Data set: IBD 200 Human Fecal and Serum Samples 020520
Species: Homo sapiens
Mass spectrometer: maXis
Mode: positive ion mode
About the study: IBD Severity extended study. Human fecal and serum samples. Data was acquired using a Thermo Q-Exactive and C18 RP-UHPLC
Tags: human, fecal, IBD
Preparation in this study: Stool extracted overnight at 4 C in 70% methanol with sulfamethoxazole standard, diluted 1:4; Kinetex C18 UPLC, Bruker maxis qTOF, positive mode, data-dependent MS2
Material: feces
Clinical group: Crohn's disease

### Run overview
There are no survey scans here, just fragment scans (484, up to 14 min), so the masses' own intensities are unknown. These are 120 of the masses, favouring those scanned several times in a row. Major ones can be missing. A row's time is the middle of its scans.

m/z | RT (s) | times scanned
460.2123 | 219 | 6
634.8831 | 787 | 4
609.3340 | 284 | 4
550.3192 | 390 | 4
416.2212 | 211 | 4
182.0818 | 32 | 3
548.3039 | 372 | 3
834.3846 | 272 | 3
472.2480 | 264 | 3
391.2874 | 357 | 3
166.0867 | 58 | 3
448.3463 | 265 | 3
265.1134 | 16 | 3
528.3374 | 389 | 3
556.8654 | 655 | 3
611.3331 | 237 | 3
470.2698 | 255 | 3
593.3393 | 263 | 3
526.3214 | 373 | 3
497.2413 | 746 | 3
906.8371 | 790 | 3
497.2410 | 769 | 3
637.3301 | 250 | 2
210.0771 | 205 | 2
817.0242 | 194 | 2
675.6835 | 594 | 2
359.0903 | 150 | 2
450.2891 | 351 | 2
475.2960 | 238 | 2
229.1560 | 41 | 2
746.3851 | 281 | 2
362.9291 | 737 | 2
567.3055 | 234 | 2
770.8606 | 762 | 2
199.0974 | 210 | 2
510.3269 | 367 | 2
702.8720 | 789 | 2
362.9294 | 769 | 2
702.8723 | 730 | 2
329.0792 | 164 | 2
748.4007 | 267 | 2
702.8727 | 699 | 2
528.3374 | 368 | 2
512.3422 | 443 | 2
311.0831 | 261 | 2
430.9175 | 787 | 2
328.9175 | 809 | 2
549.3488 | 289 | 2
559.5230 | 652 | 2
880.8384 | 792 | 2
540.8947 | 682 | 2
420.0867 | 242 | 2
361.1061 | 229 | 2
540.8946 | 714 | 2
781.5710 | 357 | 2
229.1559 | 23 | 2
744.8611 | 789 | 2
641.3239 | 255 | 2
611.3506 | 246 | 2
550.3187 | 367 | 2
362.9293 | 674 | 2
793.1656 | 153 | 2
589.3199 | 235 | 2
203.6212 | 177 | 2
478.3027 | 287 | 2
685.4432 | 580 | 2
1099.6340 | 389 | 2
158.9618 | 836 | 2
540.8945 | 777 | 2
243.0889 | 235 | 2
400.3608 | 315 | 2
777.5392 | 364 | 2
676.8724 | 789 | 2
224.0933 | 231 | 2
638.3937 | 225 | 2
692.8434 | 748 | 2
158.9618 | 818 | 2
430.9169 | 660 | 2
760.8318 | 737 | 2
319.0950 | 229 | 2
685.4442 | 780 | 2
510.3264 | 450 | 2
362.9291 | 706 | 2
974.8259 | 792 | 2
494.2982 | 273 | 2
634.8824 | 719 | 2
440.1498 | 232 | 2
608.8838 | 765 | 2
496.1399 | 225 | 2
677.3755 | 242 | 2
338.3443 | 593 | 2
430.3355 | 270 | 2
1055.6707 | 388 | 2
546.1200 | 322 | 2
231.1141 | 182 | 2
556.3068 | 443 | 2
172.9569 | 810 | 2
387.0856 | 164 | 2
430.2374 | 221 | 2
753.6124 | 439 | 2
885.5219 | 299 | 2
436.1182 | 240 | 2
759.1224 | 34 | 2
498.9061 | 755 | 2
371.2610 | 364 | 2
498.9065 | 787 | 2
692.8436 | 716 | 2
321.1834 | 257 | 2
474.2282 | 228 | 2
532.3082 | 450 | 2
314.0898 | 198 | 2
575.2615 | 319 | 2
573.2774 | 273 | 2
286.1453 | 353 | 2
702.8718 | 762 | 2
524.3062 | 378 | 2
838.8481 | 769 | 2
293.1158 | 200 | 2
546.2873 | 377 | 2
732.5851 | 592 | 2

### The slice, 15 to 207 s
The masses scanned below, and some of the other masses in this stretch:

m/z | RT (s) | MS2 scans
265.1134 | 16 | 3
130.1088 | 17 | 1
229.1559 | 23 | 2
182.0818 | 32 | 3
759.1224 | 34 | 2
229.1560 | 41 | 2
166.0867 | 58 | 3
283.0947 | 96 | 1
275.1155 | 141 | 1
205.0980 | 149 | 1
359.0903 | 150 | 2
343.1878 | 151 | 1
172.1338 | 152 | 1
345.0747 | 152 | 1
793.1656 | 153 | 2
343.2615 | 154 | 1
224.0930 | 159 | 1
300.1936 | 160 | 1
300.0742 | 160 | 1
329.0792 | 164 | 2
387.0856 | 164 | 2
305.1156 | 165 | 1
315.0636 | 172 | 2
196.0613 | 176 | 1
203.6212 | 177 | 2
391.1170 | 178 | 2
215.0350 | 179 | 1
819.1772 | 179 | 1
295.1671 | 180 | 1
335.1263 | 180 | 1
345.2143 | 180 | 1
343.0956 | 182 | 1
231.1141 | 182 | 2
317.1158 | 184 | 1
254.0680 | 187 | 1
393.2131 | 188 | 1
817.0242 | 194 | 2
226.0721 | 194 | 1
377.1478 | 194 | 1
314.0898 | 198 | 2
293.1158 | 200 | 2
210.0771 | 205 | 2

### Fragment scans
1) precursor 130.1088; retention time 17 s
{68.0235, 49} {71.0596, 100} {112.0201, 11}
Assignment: Likely formula C4H11N5 ([M+H]+, ion C4H12N5+). Likely class: Organonitrogen compounds.
Peaks: 71.0596: C3H7N2+

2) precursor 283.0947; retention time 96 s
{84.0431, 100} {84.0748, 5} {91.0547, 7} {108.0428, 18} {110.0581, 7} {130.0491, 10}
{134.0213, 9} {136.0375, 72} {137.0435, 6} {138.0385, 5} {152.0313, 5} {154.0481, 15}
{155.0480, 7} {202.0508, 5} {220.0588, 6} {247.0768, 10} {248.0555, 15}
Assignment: Tentatively NC(CCC(=O)Nc1ccc(O)c(C(=O)O)c1)C(=O)O (C12H14N2O6, [M+H]+). Likely class: Carboxylic acids and derivatives.
Peaks: 84.0431: C4H6NO+; 108.0428: C6H6NO+; 110.0581: C6H8NO+; 130.0491: C5H8NO3+; 134.0213: C7H4NO2+; 136.0375: C7H6NO2+; 138.0385: C3H8NO5+; 154.0481: C7H8NO3+; 155.0480: C11H7O+; 220.0588: C11H10NO4+
Structure candidates for C12H14N2O6 [M+H]+, most likely first: NC(CCC(=O)Nc1ccc(O)c(C(=O)O)c1)C(=O)O (53%); Nc1ccc(O)c(C(=O)O)c1C(=O)CCC(N)C(=O)O (4%); none of these (43%)

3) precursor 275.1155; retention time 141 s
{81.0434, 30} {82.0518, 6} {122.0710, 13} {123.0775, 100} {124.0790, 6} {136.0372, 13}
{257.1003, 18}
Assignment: Likely formula C13H14N4O3 ([M+H]+, ion C13H15N4O3+).
Peaks: 81.0434: C4H5N2+; 123.0775: C6H9N3+•; 136.0372: C7H6NO2+; 257.1003: C13H13N4O2+

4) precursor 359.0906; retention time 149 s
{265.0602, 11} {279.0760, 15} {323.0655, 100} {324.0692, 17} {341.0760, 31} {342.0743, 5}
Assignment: Neutral losses: H2O to 341.0760, 2 H2O to 323.0655. No formula scored well. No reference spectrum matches.

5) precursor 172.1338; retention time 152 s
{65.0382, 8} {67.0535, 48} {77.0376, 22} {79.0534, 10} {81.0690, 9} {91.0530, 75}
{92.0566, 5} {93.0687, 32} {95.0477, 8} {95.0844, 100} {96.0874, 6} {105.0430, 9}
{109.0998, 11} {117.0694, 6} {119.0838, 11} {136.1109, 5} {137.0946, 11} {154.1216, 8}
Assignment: gabapentin, C9H17NO2, [M+H]+, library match (level 2). SMILES NCC1(CC(=O)O)CCCCC1 Isomers are not excluded.
Peaks: 65.0382: C5H5+; 67.0535: C5H7+; 77.0376: C6H5+; 79.0534: C6H7+; 81.0690: C6H9+; 91.0530: C7H7+; 93.0687: C7H9+; 95.0844: C7H11+; 109.0998: C8H13+; 119.0838: C9H11+; 136.1109: C9H14N+; 137.0946: C9H13O+; 154.1216: C9H16NO+

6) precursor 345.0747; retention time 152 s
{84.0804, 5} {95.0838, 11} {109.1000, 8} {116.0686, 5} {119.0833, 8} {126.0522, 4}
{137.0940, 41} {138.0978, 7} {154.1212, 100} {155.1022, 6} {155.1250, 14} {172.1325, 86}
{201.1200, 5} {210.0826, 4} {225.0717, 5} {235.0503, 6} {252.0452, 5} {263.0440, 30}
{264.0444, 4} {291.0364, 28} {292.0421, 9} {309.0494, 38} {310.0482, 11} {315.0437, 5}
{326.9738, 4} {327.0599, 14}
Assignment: Ion formula C16H13N2O7+; adduct and structure open. A better scan would help confirm this. Much of the strong signal is not assigned to this ion.

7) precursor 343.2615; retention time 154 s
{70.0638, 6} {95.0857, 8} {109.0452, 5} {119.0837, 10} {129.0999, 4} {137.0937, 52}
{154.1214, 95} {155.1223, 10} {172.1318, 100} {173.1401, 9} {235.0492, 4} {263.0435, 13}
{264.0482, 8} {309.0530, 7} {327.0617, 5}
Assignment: Elutes with scan 5, and the two masses fit one molecule, C9H17NO2, as [M+H]+ there and [2M+H]+ here. The ion is then C18H35N2O4+.
Peaks: 70.0638: C4H8N+; 119.0837: C9H11+; 137.0937: C9H13O+; 154.1214: C9H16NO+; 172.1318: C9H18NO2+

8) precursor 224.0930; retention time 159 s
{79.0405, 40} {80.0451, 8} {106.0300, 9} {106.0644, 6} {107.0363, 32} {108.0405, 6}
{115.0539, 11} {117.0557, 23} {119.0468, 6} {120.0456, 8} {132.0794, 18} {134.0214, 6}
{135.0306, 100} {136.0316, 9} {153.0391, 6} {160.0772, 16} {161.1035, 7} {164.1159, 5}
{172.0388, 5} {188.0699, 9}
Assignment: Likely formula C11H13NO4 ([M+H]+, ion C11H14NO4+).
Peaks: 79.0405: C5H5N+•; 106.0644: C7H8N+; 107.0363: C6H5NO+•; 115.0539: C9H7+; 117.0557: C8H7N+•; 132.0794: C9H10N+; 134.0214: C7H4NO2+; 135.0306: C7H5NO2+•; 188.0699: C11H10NO2+

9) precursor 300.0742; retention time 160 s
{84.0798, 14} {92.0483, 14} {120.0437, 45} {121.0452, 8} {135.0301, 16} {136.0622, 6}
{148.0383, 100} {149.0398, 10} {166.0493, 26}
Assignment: Likely formula C12H13NO8 ([M+H]+, ion C12H14NO8+).
Peaks: 84.0798: C5H10N+; 92.0483: C6H6N+; 120.0437: C7H6NO+; 135.0301: C7H5NO2+•; 148.0383: C8H6NO2+

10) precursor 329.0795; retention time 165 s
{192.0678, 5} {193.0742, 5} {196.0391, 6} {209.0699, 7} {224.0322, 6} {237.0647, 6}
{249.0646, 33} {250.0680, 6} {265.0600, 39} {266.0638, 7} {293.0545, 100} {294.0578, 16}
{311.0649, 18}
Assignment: Likely formula C16H12N2O6 ([M+H]+, ion C16H13N2O6+).
Peaks: 193.0742: C13H9N2+; 209.0699: C13H9N2O+; 237.0647: C14H9N2O2+; 249.0646: C15H9N2O2+; 293.0545: C16H9N2O4+; 311.0649: C16H11N2O5+
Structure candidates for C16H12N2O6 [M+H]+, most likely first: Actinocin, Cc1c2oc3c(C)ccc(C(=O)O)c3nc-2c(C(=O)O)c(N)c1=O (11%); none of these (89%)

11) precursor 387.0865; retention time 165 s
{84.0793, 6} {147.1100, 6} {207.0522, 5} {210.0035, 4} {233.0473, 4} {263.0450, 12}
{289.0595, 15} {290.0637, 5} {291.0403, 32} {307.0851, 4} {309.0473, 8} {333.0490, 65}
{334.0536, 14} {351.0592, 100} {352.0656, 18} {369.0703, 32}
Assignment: Likely formula C18H14N2O8 ([M+H]+, ion C18H15N2O8+).
Peaks: 207.0522: C13H7N2O+; 289.0595: C17H9N2O3+; 309.0473: C16H9N2O5+; 351.0592: C18H11N2O6+; 352.0656: C18H12N2O6+•; 369.0703: C18H13N2O7+

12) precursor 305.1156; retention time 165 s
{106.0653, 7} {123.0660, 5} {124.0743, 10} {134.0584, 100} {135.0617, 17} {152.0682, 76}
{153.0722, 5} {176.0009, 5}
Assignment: Likely formula C15H16N2O5 ([M+H]+, ion C15H17N2O5+). Likely class: Pyridines and derivatives.
Peaks: 124.0743: C7H10NO+; 134.0584: C8H8NO+; 152.0682: C8H10NO2+

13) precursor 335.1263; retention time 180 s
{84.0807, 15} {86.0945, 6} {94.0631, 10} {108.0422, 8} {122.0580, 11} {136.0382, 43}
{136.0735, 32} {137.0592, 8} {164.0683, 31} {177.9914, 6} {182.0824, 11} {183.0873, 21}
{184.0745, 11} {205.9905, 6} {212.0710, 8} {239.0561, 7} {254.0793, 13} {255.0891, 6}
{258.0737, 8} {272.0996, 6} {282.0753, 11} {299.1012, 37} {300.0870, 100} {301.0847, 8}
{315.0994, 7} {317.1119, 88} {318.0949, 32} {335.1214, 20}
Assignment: Ion formula C16H19N2O6+; adduct and structure open.
Peaks: 84.0807: C5H10N+; 122.0580: C7H8NO+; 136.0382: C7H6NO2+; 136.0735: C8H10NO+; 137.0592: C8H9O2+; 164.0683: C9H10NO2+; 182.0824: C12H10N2+•; 183.0873: C9H13NO3+•; 254.0793: C15H12NO3+; 258.0737: C14H12NO4+; 299.1012: C16H15N2O4+; 317.1119: C16H17N2O5+; 318.0949: C16H16NO6+; 335.1214: C16H19N2O6+ precursor

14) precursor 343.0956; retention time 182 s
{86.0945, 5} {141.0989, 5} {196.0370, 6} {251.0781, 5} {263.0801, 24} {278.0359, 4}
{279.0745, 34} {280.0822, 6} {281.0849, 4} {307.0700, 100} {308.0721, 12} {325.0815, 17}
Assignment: Likely formula C17H14N2O6 ([M+H]+, ion C17H15N2O6+).
Peaks: 251.0781: C15H11N2O2+; 263.0801: C16H11N2O2+; 279.0745: C16H11N2O3+; 307.0700: C17H11N2O4+

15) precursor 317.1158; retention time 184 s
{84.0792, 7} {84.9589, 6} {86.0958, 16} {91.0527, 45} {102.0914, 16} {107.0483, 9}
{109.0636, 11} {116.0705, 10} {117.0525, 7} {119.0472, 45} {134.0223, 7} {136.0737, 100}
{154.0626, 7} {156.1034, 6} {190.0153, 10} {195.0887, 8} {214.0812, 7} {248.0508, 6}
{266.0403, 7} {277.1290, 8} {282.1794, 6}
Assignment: Best ion formula, uncertain: C16H17N2O5+. Another ion of the same compound would help confirm this.
Peaks: 84.0792: C5H10N+; 91.0527: C7H7+; 107.0483: C7H7O+; 109.0636: C7H9O+; 117.0525: C5H9O3+; 119.0472: C8H7O+; 134.0223: C7H4NO2+; 136.0737: C8H10NO+; 154.0626: C11H8N+; 195.0887: C13H11N2+

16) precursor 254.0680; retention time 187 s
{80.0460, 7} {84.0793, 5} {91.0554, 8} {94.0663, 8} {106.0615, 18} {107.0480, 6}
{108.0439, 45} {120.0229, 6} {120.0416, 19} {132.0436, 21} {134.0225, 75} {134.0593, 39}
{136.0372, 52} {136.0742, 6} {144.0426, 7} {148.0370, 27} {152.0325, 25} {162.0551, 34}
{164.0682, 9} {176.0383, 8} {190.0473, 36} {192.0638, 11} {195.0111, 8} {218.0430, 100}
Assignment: Tentatively 5-(3-carboxypropanoylamino)-2-hydroxybenzoic acid, O=C(O)CCC(=O)Nc1ccc(O)c(C(=O)O)c1 (C11H11NO6, [M+H]+). Likely class: Benzene and substituted derivatives.
Peaks: 107.0480: C7H7O+; 108.0439: C6H6NO+; 132.0436: C8H6NO+; 134.0225: C7H4NO2+; 134.0593: C8H8NO+; 136.0372: C7H6NO2+; 136.0742: C8H10NO+; 144.0426: C9H6NO+; 148.0370: C8H6NO2+; 152.0325: C7H6NO3+; 164.0682: C9H10NO2+; 190.0473: C10H8NO3+; 192.0638: C10H10NO3+; 218.0430: C11H8NO4+
Structure candidates for C11H11NO6 [M+H]+, most likely first: 5-(3-carboxypropanoylamino)-2-hydroxybenzoic acid, O=C(O)CCC(=O)Nc1ccc(O)c(C(=O)O)c1 (65%); none of these (35%)

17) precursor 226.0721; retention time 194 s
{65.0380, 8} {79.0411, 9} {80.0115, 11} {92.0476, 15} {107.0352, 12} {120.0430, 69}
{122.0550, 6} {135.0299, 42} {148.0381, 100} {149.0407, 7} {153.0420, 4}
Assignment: Likely formula C10H11NO5 ([M+H]+, ion C10H12NO5+).
Peaks: 65.0380: C5H5+; 80.0115: C4H2NO+; 92.0476: C6H6N+; 107.0352: C6H5NO+•; 120.0430: C7H6NO+; 135.0299: C7H5NO2+•; 148.0381: C8H6NO2+
Structure candidates for C10H11NO5 [M+H]+, most likely first: O=C(O)CCNc1cc(C(=O)O)ccc1O (in silico) (17%); none of these (83%)

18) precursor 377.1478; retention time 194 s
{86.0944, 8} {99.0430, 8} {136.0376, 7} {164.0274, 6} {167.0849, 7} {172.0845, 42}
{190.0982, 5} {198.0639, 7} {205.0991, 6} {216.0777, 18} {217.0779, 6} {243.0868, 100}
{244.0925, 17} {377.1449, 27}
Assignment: Formula C17H20N4O6, ion [M+H]+. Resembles Riboflavin (Cc1cc2nc3c(=O)[nH]c(=O)nc-3n(CC(O)C(O)C(O)CO)c2cc1C) but not peak for peak; possibly an isomer.
Peaks: 99.0430: C5H7O2+; 172.0845: C10H10N3+; 198.0639: C11H8N3O+; 216.0777: C16H10N+; 243.0868: C14H13NO3+•; 377.1449: C17H21N4O6+ precursor

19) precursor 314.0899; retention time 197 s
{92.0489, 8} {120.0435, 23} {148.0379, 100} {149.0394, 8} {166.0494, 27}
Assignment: Likely formula C13H15NO8 ([M+H]+, ion C13H16NO8+).
Peaks: 92.0489: C6H6N+; 120.0435: C7H6NO+; 148.0379: C8H6NO2+

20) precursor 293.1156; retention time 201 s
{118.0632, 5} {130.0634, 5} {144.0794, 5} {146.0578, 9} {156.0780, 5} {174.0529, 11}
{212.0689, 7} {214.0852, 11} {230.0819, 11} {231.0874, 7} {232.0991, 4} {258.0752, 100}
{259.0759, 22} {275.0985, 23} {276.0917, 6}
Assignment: Ion formula C14H17N2O5+; adduct and structure open.

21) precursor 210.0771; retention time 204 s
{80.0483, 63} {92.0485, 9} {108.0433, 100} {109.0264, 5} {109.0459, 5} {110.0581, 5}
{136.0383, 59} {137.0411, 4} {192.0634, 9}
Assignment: Tentatively 2-hydroxy-5-(propanoylamino)benzoic acid, CCC(=O)Nc1ccc(O)c(C(=O)O)c1 (C10H11NO4, [M+H]+). Likely class: Benzene and substituted derivatives.
Peaks: 80.0483: C5H6N+; 92.0485: C6H6N+; 108.0433: C6H6NO+; 109.0264: C6H5O2+; 110.0581: C6H8NO+; 136.0383: C7H6NO2+; 192.0634: C10H10NO3+
Structure candidates for C10H11NO4 [M+H]+, most likely first: 2-hydroxy-5-(propanoylamino)benzoic acid, CCC(=O)Nc1ccc(O)c(C(=O)O)c1 (62%); none of these (38%)

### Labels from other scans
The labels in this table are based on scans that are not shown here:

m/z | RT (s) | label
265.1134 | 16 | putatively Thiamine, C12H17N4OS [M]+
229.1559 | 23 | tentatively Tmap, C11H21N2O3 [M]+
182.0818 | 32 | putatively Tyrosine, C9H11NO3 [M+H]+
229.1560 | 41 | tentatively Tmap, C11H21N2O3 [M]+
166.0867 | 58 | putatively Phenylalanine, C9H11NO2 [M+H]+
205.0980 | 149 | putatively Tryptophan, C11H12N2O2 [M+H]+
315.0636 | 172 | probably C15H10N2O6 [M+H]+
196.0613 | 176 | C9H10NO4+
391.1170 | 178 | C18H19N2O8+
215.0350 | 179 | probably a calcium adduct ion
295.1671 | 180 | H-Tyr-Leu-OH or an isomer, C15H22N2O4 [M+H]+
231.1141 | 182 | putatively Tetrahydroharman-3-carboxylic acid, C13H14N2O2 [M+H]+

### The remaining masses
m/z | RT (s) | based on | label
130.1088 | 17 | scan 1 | probably C4H11N5 [M+H]+
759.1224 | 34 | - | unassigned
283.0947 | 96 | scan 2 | tentatively NC(CCC(=O)Nc1ccc(O)c(C(=O)O)c1)C(=O)O, C12H14N2O6 [M+H]+
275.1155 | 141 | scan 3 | probably C13H14N4O3 [M+H]+
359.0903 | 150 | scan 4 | unassigned
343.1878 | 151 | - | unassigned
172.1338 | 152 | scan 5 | putatively gabapentin, C9H17NO2 [M+H]+
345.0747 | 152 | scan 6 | probably C16H13N2O7+ (the spectrum may be mixed)
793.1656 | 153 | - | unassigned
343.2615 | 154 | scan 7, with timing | probably [2M+H]+ of the molecule that gives 172.1338 (putatively gabapentin)
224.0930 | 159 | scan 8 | probably C11H13NO4 [M+H]+
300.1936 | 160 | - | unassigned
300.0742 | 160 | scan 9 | probably C12H13NO8 [M+H]+
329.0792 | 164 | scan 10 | probably C16H12N2O6 [M+H]+
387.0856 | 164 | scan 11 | probably C18H14N2O8 [M+H]+
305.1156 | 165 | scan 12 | probably C15H16N2O5 [M+H]+
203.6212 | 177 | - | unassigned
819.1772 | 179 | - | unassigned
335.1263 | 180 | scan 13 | C16H19N2O6+
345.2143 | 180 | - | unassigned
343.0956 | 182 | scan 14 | probably C17H14N2O6 [M+H]+
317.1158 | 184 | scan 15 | tentatively C16H17N2O5+
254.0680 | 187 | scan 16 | tentatively 5-(3-carboxypropanoylamino)-2-hydroxybenzoic acid, C11H11NO6 [M+H]+
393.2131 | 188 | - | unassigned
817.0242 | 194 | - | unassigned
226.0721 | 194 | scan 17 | probably C10H11NO5 [M+H]+
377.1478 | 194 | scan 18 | tentatively Riboflavin or an isomer, C17H20N4O6 [M+H]+
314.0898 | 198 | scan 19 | probably C13H15NO8 [M+H]+
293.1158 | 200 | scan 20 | probably C14H17N2O5+
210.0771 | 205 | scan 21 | tentatively 2-hydroxy-5-(propanoylamino)benzoic acid, C10H11NO4 [M+H]+

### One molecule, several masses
- At 152 s, 2 masses probably come from one molecule, putatively gabapentin (C9H17NO2): 172.1338 [M+H]+ and 343.2615 [2M+H]+.